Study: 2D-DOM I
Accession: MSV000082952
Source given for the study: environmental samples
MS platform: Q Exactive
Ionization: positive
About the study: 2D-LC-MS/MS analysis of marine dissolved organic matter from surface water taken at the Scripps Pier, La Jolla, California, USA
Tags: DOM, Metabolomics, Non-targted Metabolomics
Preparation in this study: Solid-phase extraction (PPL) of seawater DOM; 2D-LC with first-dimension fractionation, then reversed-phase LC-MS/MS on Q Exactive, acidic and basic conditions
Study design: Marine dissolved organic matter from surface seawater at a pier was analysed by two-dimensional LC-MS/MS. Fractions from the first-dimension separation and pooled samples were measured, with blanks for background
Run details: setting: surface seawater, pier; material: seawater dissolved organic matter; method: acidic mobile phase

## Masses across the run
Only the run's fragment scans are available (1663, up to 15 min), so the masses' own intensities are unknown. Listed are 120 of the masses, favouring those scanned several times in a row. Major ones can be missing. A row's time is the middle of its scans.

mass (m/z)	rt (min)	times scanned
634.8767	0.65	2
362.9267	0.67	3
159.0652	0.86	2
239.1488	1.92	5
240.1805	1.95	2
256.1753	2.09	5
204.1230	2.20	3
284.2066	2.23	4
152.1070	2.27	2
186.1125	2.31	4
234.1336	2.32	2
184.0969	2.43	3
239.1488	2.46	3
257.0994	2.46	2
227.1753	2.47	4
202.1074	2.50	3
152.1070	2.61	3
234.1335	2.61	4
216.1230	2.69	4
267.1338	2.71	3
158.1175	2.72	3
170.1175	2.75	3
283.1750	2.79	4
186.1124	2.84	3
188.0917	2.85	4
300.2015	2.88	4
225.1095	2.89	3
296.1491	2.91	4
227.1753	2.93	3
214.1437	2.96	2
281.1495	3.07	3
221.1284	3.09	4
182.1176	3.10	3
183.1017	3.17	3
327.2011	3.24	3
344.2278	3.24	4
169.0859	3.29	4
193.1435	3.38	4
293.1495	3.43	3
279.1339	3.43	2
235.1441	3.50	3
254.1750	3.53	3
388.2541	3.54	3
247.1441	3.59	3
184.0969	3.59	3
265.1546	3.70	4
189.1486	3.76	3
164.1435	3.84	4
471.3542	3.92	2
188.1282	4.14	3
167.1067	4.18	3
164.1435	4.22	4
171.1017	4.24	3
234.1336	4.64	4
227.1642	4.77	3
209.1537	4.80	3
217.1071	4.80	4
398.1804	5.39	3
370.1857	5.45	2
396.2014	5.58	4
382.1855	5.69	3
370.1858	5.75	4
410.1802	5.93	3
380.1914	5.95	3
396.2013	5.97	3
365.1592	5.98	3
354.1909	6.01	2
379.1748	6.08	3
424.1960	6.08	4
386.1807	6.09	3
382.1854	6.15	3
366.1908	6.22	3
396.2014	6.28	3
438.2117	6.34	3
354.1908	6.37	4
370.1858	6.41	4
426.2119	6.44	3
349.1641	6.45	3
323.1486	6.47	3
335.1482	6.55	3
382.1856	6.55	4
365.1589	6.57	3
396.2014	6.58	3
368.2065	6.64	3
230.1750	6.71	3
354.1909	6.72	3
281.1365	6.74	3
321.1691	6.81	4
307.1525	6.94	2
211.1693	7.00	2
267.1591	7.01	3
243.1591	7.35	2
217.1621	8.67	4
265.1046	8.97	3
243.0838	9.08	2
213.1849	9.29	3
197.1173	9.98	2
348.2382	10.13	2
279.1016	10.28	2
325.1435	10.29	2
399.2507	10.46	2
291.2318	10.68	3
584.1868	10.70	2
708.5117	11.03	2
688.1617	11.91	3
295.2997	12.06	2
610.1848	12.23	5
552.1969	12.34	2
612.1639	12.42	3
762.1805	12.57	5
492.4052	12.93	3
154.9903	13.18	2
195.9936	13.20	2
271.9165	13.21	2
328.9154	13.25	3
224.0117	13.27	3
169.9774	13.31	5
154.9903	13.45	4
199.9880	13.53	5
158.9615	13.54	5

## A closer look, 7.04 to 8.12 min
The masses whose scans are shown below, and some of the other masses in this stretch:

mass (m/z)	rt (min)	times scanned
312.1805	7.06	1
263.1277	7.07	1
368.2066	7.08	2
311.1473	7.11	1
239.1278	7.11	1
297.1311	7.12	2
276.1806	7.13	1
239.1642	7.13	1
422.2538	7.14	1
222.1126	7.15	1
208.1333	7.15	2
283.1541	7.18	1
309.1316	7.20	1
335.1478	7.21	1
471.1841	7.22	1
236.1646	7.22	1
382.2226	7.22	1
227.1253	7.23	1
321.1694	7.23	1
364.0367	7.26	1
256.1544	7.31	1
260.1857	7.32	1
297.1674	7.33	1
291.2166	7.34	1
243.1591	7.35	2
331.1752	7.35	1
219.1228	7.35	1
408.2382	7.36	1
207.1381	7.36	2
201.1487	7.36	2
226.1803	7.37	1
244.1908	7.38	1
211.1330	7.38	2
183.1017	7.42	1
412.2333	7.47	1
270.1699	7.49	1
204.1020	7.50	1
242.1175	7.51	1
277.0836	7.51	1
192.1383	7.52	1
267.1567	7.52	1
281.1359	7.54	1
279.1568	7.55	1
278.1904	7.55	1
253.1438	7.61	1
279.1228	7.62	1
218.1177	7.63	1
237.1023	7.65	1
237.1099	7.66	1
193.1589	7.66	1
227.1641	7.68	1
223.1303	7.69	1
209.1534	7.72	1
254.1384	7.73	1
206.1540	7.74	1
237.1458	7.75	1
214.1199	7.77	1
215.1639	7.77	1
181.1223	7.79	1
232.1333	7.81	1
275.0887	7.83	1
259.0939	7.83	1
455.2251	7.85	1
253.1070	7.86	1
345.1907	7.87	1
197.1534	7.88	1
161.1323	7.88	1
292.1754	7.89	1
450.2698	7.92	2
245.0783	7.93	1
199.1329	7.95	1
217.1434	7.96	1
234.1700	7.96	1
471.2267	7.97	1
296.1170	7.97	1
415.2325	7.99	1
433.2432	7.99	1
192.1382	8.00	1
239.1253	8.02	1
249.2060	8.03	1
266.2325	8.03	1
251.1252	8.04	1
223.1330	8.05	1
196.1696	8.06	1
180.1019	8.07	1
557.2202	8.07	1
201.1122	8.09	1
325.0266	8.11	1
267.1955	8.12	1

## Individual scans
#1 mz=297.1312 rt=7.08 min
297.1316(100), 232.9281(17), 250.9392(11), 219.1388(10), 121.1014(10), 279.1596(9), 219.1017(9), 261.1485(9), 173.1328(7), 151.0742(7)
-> Tentative composition C13H22NaO6+. The call may need more than this one scan.
Peak formulas, by exact mass:
297.1316 precursor
219.1017 C13H15O3+
151.0742 C7H12NaO2+ loss of C6H10O4
121.1014 C9H13+ loss of C4H9NaO6

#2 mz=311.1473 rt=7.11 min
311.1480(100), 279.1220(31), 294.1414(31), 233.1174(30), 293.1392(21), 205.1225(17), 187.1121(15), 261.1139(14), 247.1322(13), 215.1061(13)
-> Neutral losses: CH4O to 279.1220, CH2O2 + H2O to 247.1322.

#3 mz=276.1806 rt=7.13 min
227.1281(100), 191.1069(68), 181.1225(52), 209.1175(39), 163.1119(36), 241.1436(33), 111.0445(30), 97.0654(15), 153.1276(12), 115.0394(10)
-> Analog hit: 4-Oxododecanedioic acid | O=C(O)CCCCCCCC(=O)CCC(=O)O | [M+NH4]+ | delta +14.0157 | +CH2. Likely C13H22O5, observed as [M+NH4]+. Probably one more CH2 (methylated form or homolog); the site is not known. The link is tentative.
Peak formulas, by exact mass:
241.1436 C13H21O4+ loss of H2O + NH3
227.1281 C12H19O4+
209.1175 C12H17O3+
191.1069 C12H15O2+
181.1225 C11H17O2+
163.1119 C11H15O+
153.1276 C10H17O+ loss of C3H9NO4
111.0445 C6H7O2+
97.0654 C6H9O+ loss of C7H17NO4

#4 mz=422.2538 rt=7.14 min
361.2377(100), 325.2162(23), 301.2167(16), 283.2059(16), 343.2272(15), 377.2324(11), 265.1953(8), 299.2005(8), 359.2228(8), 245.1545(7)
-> Likely formula C23H32O6 ([M+NH4]+, ion C23H36NO6+).
Peak formulas, by exact mass:
377.2324 C22H33O5+ loss of CH3NO
361.2377 C22H33O4+ loss of CH3NO2
359.2228 C22H31O4+ loss of CH5NO2
343.2272 C22H31O3+ loss of CH5NO3
325.2162 C22H29O2+
301.2167 C20H29O2+ loss of C3H7NO4
299.2005 C20H27O2+ loss of C3H9NO4
283.2059 C20H27O+ loss of C3H9NO5
265.1953 C20H25+
245.1545 C16H21O2+ loss of C7H15NO4

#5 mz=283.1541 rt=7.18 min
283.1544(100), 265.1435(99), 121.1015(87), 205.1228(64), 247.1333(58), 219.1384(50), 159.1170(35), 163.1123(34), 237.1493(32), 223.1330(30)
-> [M+H]+ of C15H22O5; probably artemisinin, CC1CCC2C(C)C(=O)OC3OC4(C)CCC1C32OO4 or a near isomer.
Ranked candidates for C15H22O5 [M+H]+:
artemisinin, CC1CCC2C(C)C(=O)OC3OC4(C)CCC1C32OO4 (44%)
CCC1C(=O)OC2OC3(C)CCC4CCCC1C42OO3 (12%)
CC1CCC2CC(=O)OC3(C)OC4(C)CCC1C23OO4 (7%)
CC1CCC2C(C)C(=O)OC2C(C)(C=O)C1CC(=O)O (5%)
CC1C(=O)OC2OC3(C)CCC4(C)CCCC1C24OO3 (4%)
something else (28%)
Peak formulas, by exact mass:
283.1544 precursor
265.1435 C15H21O4+ loss of H2O
247.1333 C15H19O3+ loss of 2 H2O
237.1493 C14H21O3+ loss of CH2O2
223.1330 C13H19O3+ loss of C2H4O2
219.1384 C14H19O2+ loss of CH2O2 + H2O
205.1228 C13H17O2+ loss of C2H6O3
163.1123 C11H15O+ loss of C4H8O4
159.1170 C12H15+ loss of C3H8O5
121.1015 C9H13+ loss of C6H10O5

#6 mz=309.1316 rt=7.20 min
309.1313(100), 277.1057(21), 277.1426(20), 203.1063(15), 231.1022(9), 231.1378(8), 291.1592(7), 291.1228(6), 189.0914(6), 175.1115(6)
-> Neutral losses: CH4O to 277.1057.

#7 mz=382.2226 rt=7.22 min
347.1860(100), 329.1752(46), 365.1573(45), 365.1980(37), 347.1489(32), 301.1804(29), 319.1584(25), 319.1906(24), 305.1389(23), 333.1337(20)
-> Likely formula C20H28O6 ([M+NH4]+, ion C20H32NO6+).
Peak formulas, by exact mass:
347.1860 C20H27O5+ loss of H2O + NH3
329.1752 C20H25O4+ loss of 2 H2O + NH3
319.1906 C19H27O4+ loss of CH5NO2
305.1389 C17H21O5+
301.1804 C19H25O3+

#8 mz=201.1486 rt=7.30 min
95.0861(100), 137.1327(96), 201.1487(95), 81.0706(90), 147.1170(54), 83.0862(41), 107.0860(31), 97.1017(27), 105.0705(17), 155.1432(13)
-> Likely formula C11H20O3 ([M+H]+, ion C11H21O3+).
Ranked candidates for C11H20O3 [M+H]+:
9-acetyl pelargonic acid, CC(=O)CCCCCCCCC(=O)O (27%)
something else (73%)
Peak formulas, by exact mass:
201.1487 precursor
155.1432 C10H19O+ loss of CH2O2
147.1170 C11H15+ loss of 3 H2O
137.1327 C10H17+ loss of CH2O2 + H2O
107.0860 C8H11+
105.0705 C8H9+
97.1017 C7H13+ loss of C4H8O3
95.0861 C7H11+ loss of C4H10O3
83.0862 C6H11+ loss of C5H10O3
81.0706 C6H9+ loss of C5H12O3

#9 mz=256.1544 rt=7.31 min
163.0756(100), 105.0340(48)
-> Composition C13H22NO4+; not identified further.
Peak formulas, by exact mass:
163.0756 C10H11O2+
105.0340 C7H5O+

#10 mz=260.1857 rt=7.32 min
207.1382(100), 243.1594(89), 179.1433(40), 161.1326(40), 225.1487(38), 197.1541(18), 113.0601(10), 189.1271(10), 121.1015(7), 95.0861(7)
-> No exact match. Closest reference: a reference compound, NC(CCCCCC(=O)O)CCCCC(=O)O ([M+H]+ 246.1700), shifted by +14.0157 (+CH2). Formula C13H25NO4, [M+H]+. The link is tentative.
Peak formulas, by exact mass:
243.1594 C13H23O4+ loss of NH3
225.1487 C13H21O3+ loss of H2O + NH3
207.1382 C13H19O2+ loss of 2 H2O + NH3
189.1271 C13H17O+
179.1433 C12H19O+
161.1326 C12H17+
121.1015 C9H13+
113.0601 C6H9O2+ loss of C7H17NO2
95.0861 C7H11+ loss of C6H15NO4

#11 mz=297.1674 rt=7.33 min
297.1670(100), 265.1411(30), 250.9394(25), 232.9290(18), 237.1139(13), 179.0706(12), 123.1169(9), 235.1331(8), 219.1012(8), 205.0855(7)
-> Tentative composition C14H26NaO5+. Another ion of the same compound would help confirm this.

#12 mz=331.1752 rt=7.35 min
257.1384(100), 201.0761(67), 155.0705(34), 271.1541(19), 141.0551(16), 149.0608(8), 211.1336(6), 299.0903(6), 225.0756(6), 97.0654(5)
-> Formula candidates: C16H27O7+, score 0.81. If right, neutral C16H26O7, [M+H]+. Assuming C16H27O7+: assigned product ions: 271.1541 C14H23O5+, 257.1384 C13H21O5+, 211.1336 C12H19O3+, 201.0761 C9H13O5+, 155.0705 C8H11O3+, 149.0608 C9H9O2+, 141.0551 C7H9O3+, 97.0654 C6H9O+. Neutral losses: C2H4O2 to 271.1541.

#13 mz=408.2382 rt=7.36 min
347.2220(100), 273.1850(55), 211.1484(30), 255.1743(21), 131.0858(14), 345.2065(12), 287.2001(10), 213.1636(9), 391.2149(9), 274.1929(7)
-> Likely formula C22H30O6 ([M+NH4]+, ion C22H34NO6+).
Peak formulas, by exact mass:
347.2220 C21H31O4+ loss of CH3NO2
345.2065 C21H29O4+ loss of CH5NO2
287.2001 C19H27O2+ loss of C3H7NO4
273.1850 C18H25O2+ loss of C4H9NO4
255.1743 C18H23O+ loss of C4H11NO5
213.1636 C16H21+ loss of C6H13NO6
211.1484 C16H19+ loss of C6H15NO6
131.0858 C10H11+

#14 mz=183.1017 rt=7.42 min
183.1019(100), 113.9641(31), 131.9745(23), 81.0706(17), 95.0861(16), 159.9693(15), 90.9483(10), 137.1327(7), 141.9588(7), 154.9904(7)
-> Tentative composition C10H15O3+.

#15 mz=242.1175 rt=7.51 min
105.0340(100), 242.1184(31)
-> Composition C15H16NO2+; not identified further.
Peak formulas, by exact mass:
242.1184 precursor
105.0340 C7H5O+ loss of C8H11NO

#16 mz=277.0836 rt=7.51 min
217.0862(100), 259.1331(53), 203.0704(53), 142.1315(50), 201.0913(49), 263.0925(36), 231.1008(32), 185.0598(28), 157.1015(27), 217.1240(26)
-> Tentative composition C13H18KO4+. Another ion of the same compound would help confirm this.

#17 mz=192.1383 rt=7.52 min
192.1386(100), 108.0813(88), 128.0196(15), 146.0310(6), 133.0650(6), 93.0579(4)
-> Likely formula C12H17NO ([M+H]+, ion C12H18NO+).
Ranked candidates for C12H17NO [M+H]+:
N-(4-methylphenyl)pentanamide, CCCCC(=O)Nc1ccc(C)cc1 (22%)
3-methyl-N-(4-methylphenyl)butanamide, Cc1ccc(NC(=O)CC(C)C)cc1 (15%)
something else (63%)
Peak formulas, by exact mass:
192.1386 precursor
133.0650 C9H9O+ loss of C3H9N
108.0813 C7H10N+ loss of C5H8O

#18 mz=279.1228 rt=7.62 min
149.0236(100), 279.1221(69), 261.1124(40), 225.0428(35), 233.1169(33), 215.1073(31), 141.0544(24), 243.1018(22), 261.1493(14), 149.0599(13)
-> Composition C15H19O5+; not identified further.
Peak formulas, by exact mass:
279.1221 precursor
261.1124 C15H17O4+ loss of H2O
243.1018 C15H15O3+ loss of 2 H2O
233.1169 C14H17O3+ loss of CH2O2
215.1073 C14H15O2+ loss of CH2O2 + H2O
149.0599 C9H9O2+ loss of C6H10O3
149.0236 C8H5O3+ loss of C7H14O2
141.0544 C7H9O3+ loss of C8H10O2

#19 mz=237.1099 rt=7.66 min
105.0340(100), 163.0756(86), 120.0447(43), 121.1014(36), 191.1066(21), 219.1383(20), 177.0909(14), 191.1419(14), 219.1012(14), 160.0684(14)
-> Small ions: 121.1014 C9H13+.

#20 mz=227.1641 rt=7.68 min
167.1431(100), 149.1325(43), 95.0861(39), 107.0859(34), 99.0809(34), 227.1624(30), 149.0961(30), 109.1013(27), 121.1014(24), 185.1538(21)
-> Composition C13H23O3+; not identified further.
Peak formulas, by exact mass:
227.1624 precursor
185.1538 C11H21O2+ loss of C2H2O
167.1431 C11H19O+ loss of C2H4O2
149.1325 C11H17+ loss of C2H6O3
149.0961 C10H13O+
121.1014 C9H13+ loss of C4H10O3
109.1013 C8H13+ loss of C5H10O3
107.0859 C8H11+ loss of C5H12O3
99.0809 C6H11O+ loss of C7H12O2
95.0861 C7H11+ loss of C6H12O3

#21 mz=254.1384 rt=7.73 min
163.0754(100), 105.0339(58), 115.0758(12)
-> Likely formula C13H16O4 ([M+NH4]+, ion C13H20NO4+).
Peak formulas, by exact mass:
163.0754 C10H11O2+ loss of C3H9NO2
115.0758 C6H11O2+ loss of C7H9NO2
105.0339 C7H5O+ loss of C6H15NO3

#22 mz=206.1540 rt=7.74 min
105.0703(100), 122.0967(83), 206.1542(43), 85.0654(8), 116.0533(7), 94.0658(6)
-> Likely formula C13H19NO ([M+H]+, ion C13H20NO+).
Ranked candidates for C13H19NO [M+H]+:
N-(2-phenylethyl)pentanamide, CCCCC(=O)NCCc1ccccc1 (19%)
3-methyl-n-(2-phenylethyl)butanamide, CC(C)CC(=O)NCCc1ccccc1 (19%)
2-Methylbutyric acid 2-phenylethylamide, CCC(C)C(=O)NCCc1ccccc1 (3%)
something else (59%)
Peak formulas, by exact mass:
206.1542 precursor
122.0967 C8H12N+ loss of C5H8O
105.0703 C8H9+ loss of C5H11NO
94.0658 C6H8N+ loss of C7H12O
85.0654 C5H9O+ loss of C8H11N

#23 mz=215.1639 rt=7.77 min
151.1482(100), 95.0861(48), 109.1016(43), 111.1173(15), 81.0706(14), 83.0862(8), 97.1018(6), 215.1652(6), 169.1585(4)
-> Likely formula C12H22O3 ([M+H]+, ion C12H23O3+).
Peak formulas, by exact mass:
215.1652 precursor
169.1585 C11H21O+ loss of CH2O2
151.1482 C11H19+ loss of CH2O2 + H2O
111.1173 C8H15+ loss of C4H8O3
109.1016 C8H13+ loss of C4H10O3
97.1018 C7H13+ loss of C5H10O3
95.0861 C7H11+ loss of C5H12O3
83.0862 C6H11+ loss of C6H12O3
81.0706 C6H9+ loss of C6H14O3

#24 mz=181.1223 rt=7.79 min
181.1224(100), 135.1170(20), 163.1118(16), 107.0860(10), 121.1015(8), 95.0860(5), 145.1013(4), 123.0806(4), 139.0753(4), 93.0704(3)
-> Dihydroactinidiolide, C11H16O2, [M+H]+, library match (level 2). SMILES CC1(C)CCCC2(C)OC(=O)C=C12.
Peak formulas, by exact mass:
181.1224 precursor
163.1118 C11H15O+ loss of H2O
145.1013 C11H13+ loss of 2 H2O
139.0753 C8H11O2+ loss of C3H6
135.1170 C10H15+ loss of CH2O2
123.0806 C8H11O+ loss of C3H6O
121.1015 C9H13+ loss of C2H4O2
107.0860 C8H11+ loss of C3H6O2
95.0860 C7H11+ loss of C4H6O2
93.0704 C7H9+ loss of C4H8O2

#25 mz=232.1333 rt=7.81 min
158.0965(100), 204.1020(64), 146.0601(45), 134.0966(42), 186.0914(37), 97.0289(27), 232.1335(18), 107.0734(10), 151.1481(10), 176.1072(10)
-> Likely formula C14H17NO2 ([M+H]+, ion C14H18NO2+).
Peak formulas, by exact mass:
232.1335 precursor
204.1020 C12H14NO2+ loss of C2H4
186.0914 C12H12NO+ loss of C2H6O
176.1072 C11H14NO+ loss of C3H4O
158.0965 C11H12N+ loss of C3H6O2
146.0601 C9H8NO+ loss of C5H10O
134.0966 C9H12N+ loss of C5H6O2
107.0734 C7H9N+•
97.0289 C5H5O2+ loss of C9H13N

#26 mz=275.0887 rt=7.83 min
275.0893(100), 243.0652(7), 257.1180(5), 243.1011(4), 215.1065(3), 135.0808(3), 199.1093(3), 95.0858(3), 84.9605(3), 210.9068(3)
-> Composition C13H16NaO5+; not identified further. Another ion of the same compound would help confirm this.

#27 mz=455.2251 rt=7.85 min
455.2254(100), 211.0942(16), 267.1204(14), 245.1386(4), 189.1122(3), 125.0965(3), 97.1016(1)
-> Tentative composition C21H36NaO9+.
Peak formulas, by exact mass:
455.2254 precursor
267.1204 C12H20NaO5+ loss of C9H16O4
245.1386 C12H21O5+
211.0942 C9H16NaO4+
189.1122 C9H17O4+
125.0965 C8H13O+
97.1016 C7H13+

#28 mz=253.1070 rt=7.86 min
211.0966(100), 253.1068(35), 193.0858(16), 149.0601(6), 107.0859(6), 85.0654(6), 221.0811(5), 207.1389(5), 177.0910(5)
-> Composition C13H17O5+; not identified further.
Peak formulas, by exact mass:
253.1068 precursor
221.0811 C12H13O4+ loss of CH4O
211.0966 C11H15O4+ loss of C2H2O
193.0858 C11H13O3+ loss of C2H4O2
177.0910 C11H13O2+ loss of C2H4O3
149.0601 C9H9O2+ loss of C4H8O3
107.0859 C8H11+ loss of C5H6O5
85.0654 C5H9O+ loss of C8H8O4

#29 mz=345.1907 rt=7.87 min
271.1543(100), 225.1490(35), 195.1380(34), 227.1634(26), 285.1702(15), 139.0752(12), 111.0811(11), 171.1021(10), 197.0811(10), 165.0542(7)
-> Likely formula C17H28O7 ([M+H]+, ion C17H29O7+).
Peak formulas, by exact mass:
285.1702 C15H25O5+ loss of C2H4O2
271.1543 C14H23O5+ loss of C3H6O2
225.1490 C13H21O3+ loss of C4H8O4
197.0811 C10H13O4+ loss of C7H16O3
195.1380 C12H19O2+ loss of C5H10O5
171.1021 C9H15O3+ loss of C8H14O4
165.0542 C9H9O3+
139.0752 C8H11O2+
111.0811 C7H11O+

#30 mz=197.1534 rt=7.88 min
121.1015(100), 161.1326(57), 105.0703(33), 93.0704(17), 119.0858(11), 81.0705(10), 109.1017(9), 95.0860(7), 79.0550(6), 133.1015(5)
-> Composition C12H21O2+; not identified further.
Peak formulas, by exact mass:
161.1326 C12H17+ loss of 2 H2O
133.1015 C10H13+
121.1015 C9H13+ loss of C3H8O2
119.0858 C9H11+
109.1017 C8H13+ loss of C4H8O2
105.0703 C8H9+
95.0860 C7H11+ loss of C5H10O2
93.0704 C7H9+ loss of C5H12O2
81.0705 C6H9+ loss of C6H12O2
79.0550 C6H7+ loss of C6H14O2

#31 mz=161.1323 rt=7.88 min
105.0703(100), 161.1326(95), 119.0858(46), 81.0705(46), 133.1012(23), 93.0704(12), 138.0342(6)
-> Composition C12H17+; not identified further.
Peak formulas, by exact mass:
161.1326 precursor
133.1012 C10H13+ loss of C2H4
119.0858 C9H11+ loss of C3H6
105.0703 C8H9+ loss of C4H8
93.0704 C7H9+ loss of C5H8
81.0705 C6H9+ loss of C6H8

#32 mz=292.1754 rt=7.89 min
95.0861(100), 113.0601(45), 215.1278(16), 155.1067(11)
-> Composition C13H26NO6+; not identified further.
Peak formulas, by exact mass:
215.1278 C11H19O4+ loss of C2H7NO2
155.1067 C9H15O2+ loss of C4H11NO4
113.0601 C6H9O2+ loss of C7H17NO4
95.0861 C7H11+ loss of C6H15NO6

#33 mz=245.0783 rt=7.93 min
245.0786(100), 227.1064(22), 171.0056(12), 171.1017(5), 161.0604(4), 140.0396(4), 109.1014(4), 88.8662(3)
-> Composition C12H14NaO4+; not identified further. Another ion of the same compound would help confirm this.

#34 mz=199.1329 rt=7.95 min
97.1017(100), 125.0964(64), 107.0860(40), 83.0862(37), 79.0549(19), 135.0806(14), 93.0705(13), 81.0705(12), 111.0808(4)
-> Composition C11H19O3+; not identified further.
Ranked candidates for C11H20O4 [M+H-H2O]+:
azelaic acid monoethyl ester, CCOC(=O)CCCCCCCC(=O)O (27%)
something else (73%)
Peak formulas, by exact mass:
135.0806 C9H11O+
125.0964 C8H13O+ loss of C3H6O2
111.0808 C7H11O+ loss of C4H8O2
107.0860 C8H11+ loss of C3H8O3
97.1017 C7H13+ loss of C4H6O3
93.0705 C7H9+ loss of C4H10O3
83.0862 C6H11+ loss of C5H8O3
81.0705 C6H9+ loss of C5H10O3
79.0549 C6H7+ loss of C5H12O3

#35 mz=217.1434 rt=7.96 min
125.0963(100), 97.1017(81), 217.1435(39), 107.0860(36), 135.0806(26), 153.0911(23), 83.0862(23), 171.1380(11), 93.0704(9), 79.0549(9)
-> Composition C11H21O4+; not identified further.
Peak formulas, by exact mass:
217.1435 precursor
171.1380 C10H19O2+ loss of CH2O2
153.0911 C9H13O2+
135.0806 C9H11O+
125.0963 C8H13O+ loss of C3H8O3
107.0860 C8H11+
97.1017 C7H13+ loss of C4H8O4
93.0704 C7H9+
83.0862 C6H11+ loss of C5H10O4
79.0549 C6H7+

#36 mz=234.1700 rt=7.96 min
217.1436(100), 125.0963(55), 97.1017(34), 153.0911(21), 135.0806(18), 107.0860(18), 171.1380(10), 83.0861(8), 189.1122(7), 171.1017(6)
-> Composition C11H24NO4+; not identified further.
Peak formulas, by exact mass:
217.1436 C11H21O4+ loss of NH3
189.1122 C9H17O4+ loss of C2H7N
171.1380 C10H19O2+ loss of CH5NO2
171.1017 C9H15O3+
153.0911 C9H13O2+
135.0806 C9H11O+
125.0963 C8H13O+
107.0860 C8H11+
97.1017 C7H13+ loss of C4H11NO4
83.0861 C6H11+ loss of C5H13NO4

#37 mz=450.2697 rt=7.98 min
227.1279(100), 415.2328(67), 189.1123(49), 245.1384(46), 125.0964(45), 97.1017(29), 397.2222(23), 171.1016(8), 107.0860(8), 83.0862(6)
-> Tentative composition C21H40NO9+.
Peak formulas, by exact mass:
415.2328 C21H35O8+ loss of H2O + NH3
397.2222 C21H33O7+ loss of 2 H2O + NH3
245.1384 C12H21O5+
227.1279 C12H19O4+
189.1123 C9H17O4+
171.1016 C9H15O3+
125.0964 C8H13O+
107.0860 C8H11+
97.1017 C7H13+
83.0862 C6H11+

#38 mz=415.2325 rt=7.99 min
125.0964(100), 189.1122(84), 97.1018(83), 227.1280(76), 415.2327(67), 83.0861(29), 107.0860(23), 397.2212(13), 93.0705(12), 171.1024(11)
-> Composition C21H35O8+; not identified further.
Peak formulas, by exact mass:
415.2327 precursor
227.1280 C12H19O4+ loss of C9H16O4
189.1122 C9H17O4+
171.1024 C9H15O3+
125.0964 C8H13O+
107.0860 C8H11+
97.1018 C7H13+
93.0705 C7H9+
83.0861 C6H11+

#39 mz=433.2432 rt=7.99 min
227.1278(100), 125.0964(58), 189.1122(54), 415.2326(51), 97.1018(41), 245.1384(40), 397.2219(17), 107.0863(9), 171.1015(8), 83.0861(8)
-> Tentative composition C21H37O9+.
Peak formulas, by exact mass:
415.2326 C21H35O8+ loss of H2O
397.2219 C21H33O7+ loss of 2 H2O
245.1384 C12H21O5+ loss of C9H16O4
227.1278 C12H19O4+
189.1122 C9H17O4+
171.1015 C9H15O3+
125.0964 C8H13O+
107.0863 C8H11+
97.1018 C7H13+
83.0861 C6H11+

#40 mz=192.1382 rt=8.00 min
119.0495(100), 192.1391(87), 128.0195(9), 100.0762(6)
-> Composition C12H18NO+; not identified further.
Peak formulas, by exact mass:
192.1391 precursor
119.0495 C8H7O+ loss of C4H11N
100.0762 C5H10NO+ loss of C7H8

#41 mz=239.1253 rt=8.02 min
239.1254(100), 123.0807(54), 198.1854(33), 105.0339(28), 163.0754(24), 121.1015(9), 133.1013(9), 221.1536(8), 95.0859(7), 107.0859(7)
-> Likely formula C11H20O4 ([M+Na]+, ion C11H20NaO4+). Another ion of the same compound would help confirm this.
Peak formulas, by exact mass:
239.1254 precursor
133.1013 C10H13+
123.0807 C8H11O+
121.1015 C9H13+
107.0859 C8H11+
105.0339 C7H5O+
95.0859 C7H11+ loss of C4H9NaO4

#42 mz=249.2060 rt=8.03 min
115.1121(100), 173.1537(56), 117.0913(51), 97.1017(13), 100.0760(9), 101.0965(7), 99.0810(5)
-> Composition C13H29O4+; not identified further. Class: Organooxygen compounds.
Peak formulas, by exact mass:
173.1537 C10H21O2+ loss of C3H8O2
117.0913 C6H13O2+ loss of C7H16O2
115.1121 C7H15O+ loss of C6H14O3
101.0965 C6H13O+ loss of C7H16O3
99.0810 C6H11O+
97.1017 C7H13+

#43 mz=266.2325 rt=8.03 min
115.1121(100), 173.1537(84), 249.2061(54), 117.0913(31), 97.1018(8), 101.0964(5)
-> Likely Tri(propylene glycol) butyl ether, CCCCOCC(C)OCC(C)OCC(C)O (C13H28O4, [M+NH4]+). Class: Organooxygen compounds.
Ranked candidates for C13H28O4 [M+NH4]+:
Tri(propylene glycol) butyl ether, CCCCOCC(C)OCC(C)OCC(C)O (71%)
3-[3-(3-butoxypropoxy)propoxy]propan-1-ol, CCCCOCCCOCCCOCCCO (8%)
something else (21%)
Peak formulas, by exact mass:
249.2061 C13H29O4+ loss of NH3
173.1537 C10H21O2+ from *C(C)COC(C)COCCCC
117.0913 C6H13O2+ from *CC(C)OCC(C)O
115.1121 C7H15O+ from *C(C)COCCCC
101.0964 C6H13O+
97.1018 C7H13+

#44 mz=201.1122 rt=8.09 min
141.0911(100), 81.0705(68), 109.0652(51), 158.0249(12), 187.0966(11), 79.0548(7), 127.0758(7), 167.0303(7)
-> Likely formula C10H16O4 ([M+H]+, ion C10H17O4+).
Ranked candidates for C10H16O4 [M+H]+:
dimethyl cyclohexanedicarboxylate, COC(=O)C1CCC(C(=O)OC)CC1 (22%)
dimethyl 2-methyl-5-methylidenehexanedioate, C=C(CCC(C)C(=O)OC)C(=O)OC (6%)
something else (72%)
Peak formulas, by exact mass:
187.0966 C9H15O4+ loss of CH2
141.0911 C8H13O2+ loss of C2H4O2
127.0758 C7H11O2+ loss of C3H6O2
109.0652 C7H9O+ loss of C3H8O3
81.0705 C6H9+ loss of C4H8O4
79.0548 C6H7+ loss of C4H10O4

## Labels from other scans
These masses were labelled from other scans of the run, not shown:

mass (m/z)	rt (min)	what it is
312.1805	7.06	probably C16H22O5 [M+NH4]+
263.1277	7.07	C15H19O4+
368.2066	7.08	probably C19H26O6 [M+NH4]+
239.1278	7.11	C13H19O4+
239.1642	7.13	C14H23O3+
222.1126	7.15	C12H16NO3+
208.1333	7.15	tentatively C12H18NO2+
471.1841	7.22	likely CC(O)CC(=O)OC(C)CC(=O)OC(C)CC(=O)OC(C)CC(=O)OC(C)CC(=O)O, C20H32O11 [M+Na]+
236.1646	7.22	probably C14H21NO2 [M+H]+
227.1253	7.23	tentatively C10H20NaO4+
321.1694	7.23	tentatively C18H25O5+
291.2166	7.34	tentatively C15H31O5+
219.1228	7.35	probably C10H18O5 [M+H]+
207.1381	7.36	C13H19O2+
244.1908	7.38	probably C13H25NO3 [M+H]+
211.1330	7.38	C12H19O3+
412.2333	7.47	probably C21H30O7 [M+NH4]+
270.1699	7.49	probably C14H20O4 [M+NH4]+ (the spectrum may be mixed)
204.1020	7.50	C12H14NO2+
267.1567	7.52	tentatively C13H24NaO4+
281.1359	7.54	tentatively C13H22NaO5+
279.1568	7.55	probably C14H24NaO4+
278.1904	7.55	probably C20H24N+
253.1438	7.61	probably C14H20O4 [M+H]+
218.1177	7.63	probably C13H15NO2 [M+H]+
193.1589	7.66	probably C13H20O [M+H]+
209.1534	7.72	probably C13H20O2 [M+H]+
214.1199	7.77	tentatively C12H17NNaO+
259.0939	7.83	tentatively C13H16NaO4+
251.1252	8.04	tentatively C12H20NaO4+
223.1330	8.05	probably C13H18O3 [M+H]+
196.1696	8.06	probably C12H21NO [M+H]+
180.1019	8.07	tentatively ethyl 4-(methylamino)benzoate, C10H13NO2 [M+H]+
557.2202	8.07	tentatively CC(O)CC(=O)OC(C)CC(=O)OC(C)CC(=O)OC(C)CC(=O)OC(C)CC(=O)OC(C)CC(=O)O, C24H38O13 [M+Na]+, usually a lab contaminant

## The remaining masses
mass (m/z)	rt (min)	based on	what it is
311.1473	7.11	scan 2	no label
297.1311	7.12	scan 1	tentatively C13H22NaO6+
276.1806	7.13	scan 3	probably C13H22O5 [M+NH4]+
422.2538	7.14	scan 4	probably C23H32O6 [M+NH4]+
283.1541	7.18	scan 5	likely artemisinin or an isomer, C15H22O5 [M+H]+
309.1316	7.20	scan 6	no label
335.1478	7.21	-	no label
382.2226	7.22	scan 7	probably C20H28O6 [M+NH4]+
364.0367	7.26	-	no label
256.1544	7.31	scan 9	C13H22NO4+
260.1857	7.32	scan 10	probably C13H25NO4 [M+H]+
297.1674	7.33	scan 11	tentatively C14H26NaO5+
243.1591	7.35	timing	probably [M+H-NH3]+ of the molecule that gives 260.1857 (C13H25NO4)
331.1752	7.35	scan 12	no label
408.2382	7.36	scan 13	probably C22H30O6 [M+NH4]+
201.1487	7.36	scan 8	probably C11H20O3 [M+H]+
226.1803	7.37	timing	probably [M+H-H2O]+ of the molecule that gives 244.1908 (C13H25NO3)
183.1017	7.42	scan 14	tentatively C10H15O3+
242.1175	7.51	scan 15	C15H16NO2+
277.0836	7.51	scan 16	tentatively C13H18KO4+
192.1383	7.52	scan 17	probably C12H17NO [M+H]+
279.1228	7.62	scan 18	C15H19O5+
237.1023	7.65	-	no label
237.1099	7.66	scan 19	no label
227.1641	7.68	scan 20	C13H23O3+
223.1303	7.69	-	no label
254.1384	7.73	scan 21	probably C13H16O4 [M+NH4]+
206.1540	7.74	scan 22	probably C13H19NO [M+H]+
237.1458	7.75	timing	probably [M+Na]+ of the molecule that gives 215.1639 (C12H22O3)
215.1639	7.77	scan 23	probably C12H22O3 [M+H]+
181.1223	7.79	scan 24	putatively Dihydroactinidiolide, C11H16O2 [M+H]+
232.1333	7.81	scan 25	probably C14H17NO2 [M+H]+
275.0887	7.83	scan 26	probably C13H16NaO5+
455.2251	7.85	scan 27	tentatively C21H36NaO9+
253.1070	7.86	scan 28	C13H17O5+
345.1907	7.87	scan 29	probably C17H28O7 [M+H]+
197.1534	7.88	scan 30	C12H21O2+
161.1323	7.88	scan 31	C12H17+
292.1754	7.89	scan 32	C13H26NO6+
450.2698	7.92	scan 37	tentatively C21H40NO9+
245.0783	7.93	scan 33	probably C12H14NaO4+
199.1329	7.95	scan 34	C11H19O3+
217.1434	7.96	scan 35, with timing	probably [M+H]+ of the molecule that gives 239.1253 (C11H20O4)
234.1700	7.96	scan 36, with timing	probably [M+NH4]+ of the molecule that gives 239.1253 (C11H20O4)
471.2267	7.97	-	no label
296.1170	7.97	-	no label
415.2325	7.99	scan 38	C21H35O8+
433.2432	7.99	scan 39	tentatively C21H37O9+
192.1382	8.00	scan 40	C12H18NO+
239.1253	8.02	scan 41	probably C11H20O4 [M+Na]+
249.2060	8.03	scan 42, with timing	probably [M+H]+ of the molecule that gives 266.2325 (likely Tri(propylene glycol) butyl ether), usually a lab contaminant
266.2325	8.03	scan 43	likely Tri(propylene glycol) butyl ether, C13H28O4 [M+NH4]+, usually a lab contaminant
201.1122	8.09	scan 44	probably C10H16O4 [M+H]+
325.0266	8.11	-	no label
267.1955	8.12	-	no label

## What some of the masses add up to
- At 7.32 min, 2 masses probably come from one molecule, C13H25NO4: 260.1857 [M+H]+ and 243.1591 [M+H-NH3]+.
- At 7.38 min, 2 masses probably come from one molecule, C13H25NO3: 244.1908 [M+H]+ and 226.1803 [M+H-H2O]+.
- At 7.77 min, 2 masses probably come from one molecule, C12H22O3: 215.1639 [M+H]+ and 237.1458 [M+Na]+.
- At 8.02 min, 3 masses probably come from one molecule, C11H20O4: 239.1253 [M+Na]+, 217.1434 [M+H]+ and 234.1700 [M+NH4]+.
- At 8.03 min, 2 masses probably come from one molecule, likely Tri(propylene glycol) butyl ether (C13H28O4), usually a lab contaminant: 266.2325 [M+NH4]+ and 249.2060 [M+H]+.